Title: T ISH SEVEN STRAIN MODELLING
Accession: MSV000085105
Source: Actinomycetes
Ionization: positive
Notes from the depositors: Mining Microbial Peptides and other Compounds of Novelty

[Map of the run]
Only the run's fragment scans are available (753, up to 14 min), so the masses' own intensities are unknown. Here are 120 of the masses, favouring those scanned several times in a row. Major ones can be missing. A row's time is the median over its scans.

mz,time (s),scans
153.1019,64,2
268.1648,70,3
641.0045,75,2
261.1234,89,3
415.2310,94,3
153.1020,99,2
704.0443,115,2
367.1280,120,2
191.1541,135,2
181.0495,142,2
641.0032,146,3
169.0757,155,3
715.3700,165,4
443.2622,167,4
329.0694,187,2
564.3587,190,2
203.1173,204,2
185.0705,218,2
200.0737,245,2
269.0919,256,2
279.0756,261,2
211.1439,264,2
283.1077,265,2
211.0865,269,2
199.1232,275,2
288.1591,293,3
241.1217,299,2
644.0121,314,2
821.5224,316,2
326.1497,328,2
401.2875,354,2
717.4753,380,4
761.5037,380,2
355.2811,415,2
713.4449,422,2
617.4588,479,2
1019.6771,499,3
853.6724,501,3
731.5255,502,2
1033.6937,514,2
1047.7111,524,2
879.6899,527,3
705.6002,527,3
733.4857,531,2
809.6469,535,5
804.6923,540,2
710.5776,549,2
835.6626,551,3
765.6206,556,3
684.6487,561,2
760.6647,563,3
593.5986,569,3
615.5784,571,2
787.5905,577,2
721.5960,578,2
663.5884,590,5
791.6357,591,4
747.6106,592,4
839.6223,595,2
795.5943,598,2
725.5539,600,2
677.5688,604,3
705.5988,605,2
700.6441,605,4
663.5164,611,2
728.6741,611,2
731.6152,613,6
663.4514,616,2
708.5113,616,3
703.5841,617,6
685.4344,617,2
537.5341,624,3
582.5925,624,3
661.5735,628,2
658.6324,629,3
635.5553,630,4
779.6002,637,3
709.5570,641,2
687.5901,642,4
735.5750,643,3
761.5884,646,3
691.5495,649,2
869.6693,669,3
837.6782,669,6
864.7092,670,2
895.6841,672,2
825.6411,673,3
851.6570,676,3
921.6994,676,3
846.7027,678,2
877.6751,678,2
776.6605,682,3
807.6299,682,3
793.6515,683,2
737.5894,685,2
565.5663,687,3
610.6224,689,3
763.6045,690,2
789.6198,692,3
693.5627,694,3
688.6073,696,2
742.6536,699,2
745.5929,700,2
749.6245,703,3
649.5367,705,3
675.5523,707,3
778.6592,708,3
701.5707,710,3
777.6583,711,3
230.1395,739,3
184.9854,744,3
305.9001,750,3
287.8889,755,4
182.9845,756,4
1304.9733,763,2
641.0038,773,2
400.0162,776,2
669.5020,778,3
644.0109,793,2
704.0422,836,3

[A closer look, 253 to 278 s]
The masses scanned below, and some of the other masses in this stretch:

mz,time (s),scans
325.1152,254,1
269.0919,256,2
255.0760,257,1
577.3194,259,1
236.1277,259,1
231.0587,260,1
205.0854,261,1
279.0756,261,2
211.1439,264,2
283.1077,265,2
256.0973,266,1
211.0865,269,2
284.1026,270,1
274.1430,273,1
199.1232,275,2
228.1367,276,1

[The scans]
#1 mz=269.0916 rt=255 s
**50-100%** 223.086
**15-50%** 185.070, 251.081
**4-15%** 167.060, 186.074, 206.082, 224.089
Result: [M+H]+ of C15H12N2O3; best candidate, uncertain: 4-oxo-4-(9H-pyrido[3,4-b]indol-1-yl)butanoic acid, O=C(O)CCC(=O)c1nccc2c1[nH]c1ccccc12. Confidence 0.51.
Ranked candidates for C15H12N2O3 [M+H]+:
  4-oxo-4-(9H-pyrido[3,4-b]indol-1-yl)butanoic acid, O=C(O)CCC(=O)c1nccc2c1[nH]c1ccccc12 51%
  something else 49%
Assigned peaks:
  251.081 = C15H11N2O2+ (loss of H2O)
  223.086 = C14H11N2O+ (loss of CH2O2)
  185.070 = C11H9N2O+ (loss of C4H4O2)
  167.060 = C11H7N2+

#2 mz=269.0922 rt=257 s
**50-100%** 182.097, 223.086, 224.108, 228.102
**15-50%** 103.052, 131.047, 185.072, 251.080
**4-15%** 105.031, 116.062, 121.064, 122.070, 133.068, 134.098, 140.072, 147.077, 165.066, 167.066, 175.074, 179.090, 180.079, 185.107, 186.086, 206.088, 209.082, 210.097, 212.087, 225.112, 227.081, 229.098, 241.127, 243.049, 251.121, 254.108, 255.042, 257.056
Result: Ion C15H13N2O3+, likely [M+H]+ of C15H12N2O3; structure open. Some main peaks are unassigned, so the spectrum may be mixed.

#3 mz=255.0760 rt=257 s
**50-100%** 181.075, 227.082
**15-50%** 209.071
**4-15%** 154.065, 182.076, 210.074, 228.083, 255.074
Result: Composition C14H11N2O3+; not identified further. Confidence 1.00.
Assigned peaks:
  255.074 = C14H11N2O3+ precursor
  227.082 = C13H11N2O2+ (loss of CO)
  209.071 = C13H9N2O+ (loss of CH2O2)
  181.075 = C12H9N2+ (loss of C2H2O3)
  154.065 = C11H8N+

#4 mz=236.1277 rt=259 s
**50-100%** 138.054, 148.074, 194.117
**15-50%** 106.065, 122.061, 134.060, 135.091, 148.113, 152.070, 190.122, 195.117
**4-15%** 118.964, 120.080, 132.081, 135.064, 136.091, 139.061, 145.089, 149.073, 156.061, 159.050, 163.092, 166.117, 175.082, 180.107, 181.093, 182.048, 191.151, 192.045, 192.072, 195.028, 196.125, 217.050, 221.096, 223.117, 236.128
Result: Ion C13H18NO3+, likely [M+H]+ of C13H17NO3; structure open. Confidence 0.78.
Assigned peaks:
  236.128 = C13H18NO3+ precursor
  194.117 = C11H16NO2+ (loss of C2H2O)
  190.122 = C12H16NO+ (loss of CH2O2)
  152.070 = C8H10NO2+ (loss of C5H8O)
  148.113 = C10H14N+ (loss of C3H4O3)
  148.074 = C9H10NO+ (loss of C4H8O2)
  138.054 = C7H8NO2+ (loss of C6H10O)
  134.060 = C8H8NO+
  132.081 = C9H10N+
  120.080 = C8H10N+
  106.065 = C7H8N+

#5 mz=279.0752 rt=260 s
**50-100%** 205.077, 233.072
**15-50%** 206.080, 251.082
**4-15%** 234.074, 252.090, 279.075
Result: Ion C16H11N2O3+, likely [M+H]+ of C16H10N2O3; structure open. Confidence 0.99.
Ranked candidates for C16H10N2O3 [M+H]+:
  1-(furan-3-yl)-9H-pyrido[3,4-b]indole-3-carboxylic acid, O=C(O)c1cc2c([nH]c3ccccc32)c(-c2ccoc2)n1 17%
  Dehydroxymethylflazine, O=C(O)c1cc2c([nH]c3ccccc32)c(-c2ccco2)n1 15%
  something else 68%
Assigned peaks:
  279.075 = C16H11N2O3+ precursor
  251.082 = C15H11N2O2+ (loss of CO)
  233.072 = C15H9N2O+ (loss of CH2O2)
  205.077 = C14H9N2+ (loss of C2H2O3)

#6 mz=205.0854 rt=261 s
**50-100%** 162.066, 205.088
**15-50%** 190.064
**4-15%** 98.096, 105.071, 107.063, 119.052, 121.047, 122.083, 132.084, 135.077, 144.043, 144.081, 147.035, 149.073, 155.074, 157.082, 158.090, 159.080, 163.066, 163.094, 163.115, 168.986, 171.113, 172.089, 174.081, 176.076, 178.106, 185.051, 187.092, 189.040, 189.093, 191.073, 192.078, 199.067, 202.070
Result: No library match. No confident formula. Precursor loses CH2O2 to 159.080, CH4S to 157.082. By mass alone: 144.081 C10H10N+, 105.071 C8H9+, 98.096 C6H12N+.

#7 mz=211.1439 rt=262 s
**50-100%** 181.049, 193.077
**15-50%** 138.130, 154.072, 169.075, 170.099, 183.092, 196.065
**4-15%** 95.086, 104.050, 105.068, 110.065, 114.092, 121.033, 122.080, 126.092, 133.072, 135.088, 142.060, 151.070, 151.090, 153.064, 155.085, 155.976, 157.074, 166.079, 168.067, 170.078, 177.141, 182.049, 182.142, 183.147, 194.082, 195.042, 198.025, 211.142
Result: Tentative composition C11H19N2O2+. Some main peaks are unassigned, so the spectrum may be mixed.

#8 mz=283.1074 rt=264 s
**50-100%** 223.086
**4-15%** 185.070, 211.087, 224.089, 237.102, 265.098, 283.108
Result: Ion C16H15N2O3+, likely [M+H]+ of C16H14N2O3; structure open. Confidence 0.97. Likely class: Harmala alkaloids.
Ranked candidates for C16H14N2O3 [M+H]+:
  COC(=O)CCC(=O)c1nccc2c1[nH]c1ccccc12 (in silico) 13%
  something else 87%
Assigned peaks:
  283.108 = C16H15N2O3+ precursor
  265.098 = C16H13N2O2+ (loss of H2O)
  237.102 = C15H13N2O+ (loss of CH2O2)
  223.086 = C14H11N2O+ (loss of C2H4O2)
  211.087 = C13H11N2O+ (loss of C3H4O2)
  185.070 = C11H9N2O+ (loss of C5H6O2)

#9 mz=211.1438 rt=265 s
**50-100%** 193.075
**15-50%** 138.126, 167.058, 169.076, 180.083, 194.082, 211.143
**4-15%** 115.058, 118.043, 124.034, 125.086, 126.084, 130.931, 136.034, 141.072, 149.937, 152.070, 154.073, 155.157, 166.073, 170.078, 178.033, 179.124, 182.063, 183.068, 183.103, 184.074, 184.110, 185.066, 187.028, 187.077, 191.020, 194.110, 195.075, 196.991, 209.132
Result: Tentative composition C11H19N2O2+. This scan alone may not settle the call. Some main peaks are unassigned, so the spectrum may be mixed.

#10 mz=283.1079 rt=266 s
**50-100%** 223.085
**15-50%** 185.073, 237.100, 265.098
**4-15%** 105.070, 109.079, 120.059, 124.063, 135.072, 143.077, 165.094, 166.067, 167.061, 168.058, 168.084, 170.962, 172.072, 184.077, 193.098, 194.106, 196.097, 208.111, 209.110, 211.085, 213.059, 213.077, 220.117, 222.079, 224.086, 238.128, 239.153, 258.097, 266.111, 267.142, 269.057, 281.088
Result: Ion C16H15N2O3+, likely [M+H]+ of C16H14N2O3; structure open. Confidence 0.79.
Assigned peaks:
  265.098 = C16H13N2O2+ (loss of H2O)
  237.100 = C15H13N2O+ (loss of CH2O2)
  223.085 = C14H11N2O+ (loss of C2H4O2)
  211.085 = C13H11N2O+ (loss of C3H4O2)
  208.111 = C15H14N+ (loss of CHNO3)
  184.077 = C12H10NO+ (loss of C4H5NO2)
  167.061 = C11H7N2+
  105.070 = C8H9+

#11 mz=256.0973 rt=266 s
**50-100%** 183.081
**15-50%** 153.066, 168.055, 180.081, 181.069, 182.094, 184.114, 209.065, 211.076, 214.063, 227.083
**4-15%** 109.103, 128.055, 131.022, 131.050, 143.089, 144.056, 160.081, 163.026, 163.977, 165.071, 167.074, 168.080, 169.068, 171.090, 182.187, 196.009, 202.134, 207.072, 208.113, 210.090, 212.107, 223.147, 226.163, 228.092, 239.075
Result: Tentative composition C15H14NO3+.

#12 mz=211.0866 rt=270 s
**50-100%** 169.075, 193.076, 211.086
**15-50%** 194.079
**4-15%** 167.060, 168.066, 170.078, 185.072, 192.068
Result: C13H10N2O, seen as [M+H]+. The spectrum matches 1-acetyl beta carboline, CC(=O)c1nccc2c1[nH]c1ccccc12 (MSI level 2). Belongs to Alkaloids and derivatives / Harmala alkaloids.
Assigned peaks:
  211.086 = C13H11N2O+ precursor
  193.076 = C13H9N2+ (loss of H2O)
  185.072 = C11H9N2O+ (loss of C2H2)
  169.075 = C11H9N2+ (loss of C2H2O)
  167.060 = C11H7N2+ (loss of C2H4O)

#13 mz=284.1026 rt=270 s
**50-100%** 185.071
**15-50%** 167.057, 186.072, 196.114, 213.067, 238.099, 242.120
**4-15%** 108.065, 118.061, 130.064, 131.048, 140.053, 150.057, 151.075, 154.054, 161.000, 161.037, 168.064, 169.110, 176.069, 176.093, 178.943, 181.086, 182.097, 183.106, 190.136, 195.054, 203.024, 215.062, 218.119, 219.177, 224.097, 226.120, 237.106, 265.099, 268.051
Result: Ion C15H14N3O3+, likely [M+H]+ of C15H13N3O3; structure open. Confidence 0.89.
Ranked candidates for C15H13N3O3 [M+H]+:
  2-(9H-pyrido[3,4-b]indole-3-carbonylamino)propanoic acid, CC(NC(=O)c1cc2c(cn1)[nH]c1ccccc12)C(=O)O 21%
  something else 79%
Assigned peaks:
  213.067 = C12H9N2O2+ (loss of C3H5NO)
  195.054 = C12H7N2O+ (loss of C3H7NO2)
  185.071 = C11H9N2O+ (loss of C4H5NO2)
  182.097 = C13H12N+
  176.069 = C10H10NO2+
  168.064 = C8H10NO3+
  151.075 = C9H11O2+
  131.048 = C9H7O+
  130.064 = C9H8N+
  118.061 = C3H8N3O2+

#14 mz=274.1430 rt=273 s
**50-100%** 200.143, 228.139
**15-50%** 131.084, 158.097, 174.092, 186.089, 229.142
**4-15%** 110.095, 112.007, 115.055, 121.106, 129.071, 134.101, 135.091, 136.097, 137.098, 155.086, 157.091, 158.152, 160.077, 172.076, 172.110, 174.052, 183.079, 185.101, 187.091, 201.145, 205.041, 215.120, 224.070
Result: Ion C16H20NO3+, likely [M+H]+ of C16H19NO3; structure open. Confidence 0.84.
Assigned peaks:
  228.139 = C15H18NO+ (loss of CH2O2)
  200.143 = C14H18N+ (loss of C2H2O3)
  186.089 = C12H12NO+ (loss of C4H8O2)
  183.079 = C13H11O+ (loss of C3H9NO2)
  172.076 = C11H10NO+
  158.097 = C11H12N+
  155.086 = C12H11+
  136.097 = C5H14NO3+
  131.084 = C10H11+
  129.071 = C10H9+
  115.055 = C9H7+
  110.095 = C7H12N+

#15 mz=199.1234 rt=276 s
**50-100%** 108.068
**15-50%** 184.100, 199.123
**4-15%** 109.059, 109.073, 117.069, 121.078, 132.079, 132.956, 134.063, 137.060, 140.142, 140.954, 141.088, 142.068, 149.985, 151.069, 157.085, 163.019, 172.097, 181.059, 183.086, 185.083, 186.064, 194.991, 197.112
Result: Ion C13H15N2+, likely [M+H]+ of C13H14N2; structure open. Confidence 0.82.
Assigned peaks:
  199.123 = C13H15N2+ precursor
  132.079 = C9H10N+ (loss of C4H5N)
  117.069 = C9H9+ (loss of C4H6N2)

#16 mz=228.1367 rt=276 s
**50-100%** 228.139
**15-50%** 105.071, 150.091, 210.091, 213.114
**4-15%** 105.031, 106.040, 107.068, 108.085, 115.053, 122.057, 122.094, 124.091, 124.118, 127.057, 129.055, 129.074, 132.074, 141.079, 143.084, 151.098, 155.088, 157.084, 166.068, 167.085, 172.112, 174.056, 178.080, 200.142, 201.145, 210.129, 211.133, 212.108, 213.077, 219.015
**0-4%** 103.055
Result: Tentative composition C15H18NO+. This spectrum alone may not be enough to confirm it.

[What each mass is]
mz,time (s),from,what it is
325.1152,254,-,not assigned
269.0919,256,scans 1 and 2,"tentatively 4-oxo-4-(9H-pyrido[3,4-b]indol-1-yl)butanoic acid, C15H12N2O3 [M+H]+"
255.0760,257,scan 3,C14H11N2O3+
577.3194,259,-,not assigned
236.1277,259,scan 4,probably C13H17NO3 [M+H]+
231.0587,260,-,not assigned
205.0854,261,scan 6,not assigned
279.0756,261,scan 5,probably C16H10N2O3 [M+H]+
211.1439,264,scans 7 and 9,tentatively C11H19N2O2+ (the spectrum may be mixed)
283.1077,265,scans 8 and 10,probably C16H14N2O3 [M+H]+
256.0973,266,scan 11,tentatively C15H14NO3+
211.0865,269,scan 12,"putatively 1-acetyl beta carboline, C13H10N2O [M+H]+"
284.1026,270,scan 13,probably C15H13N3O3 [M+H]+
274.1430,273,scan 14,probably C16H19NO3 [M+H]+
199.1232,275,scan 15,probably C13H14N2 [M+H]+
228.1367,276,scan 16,tentatively C15H18NO+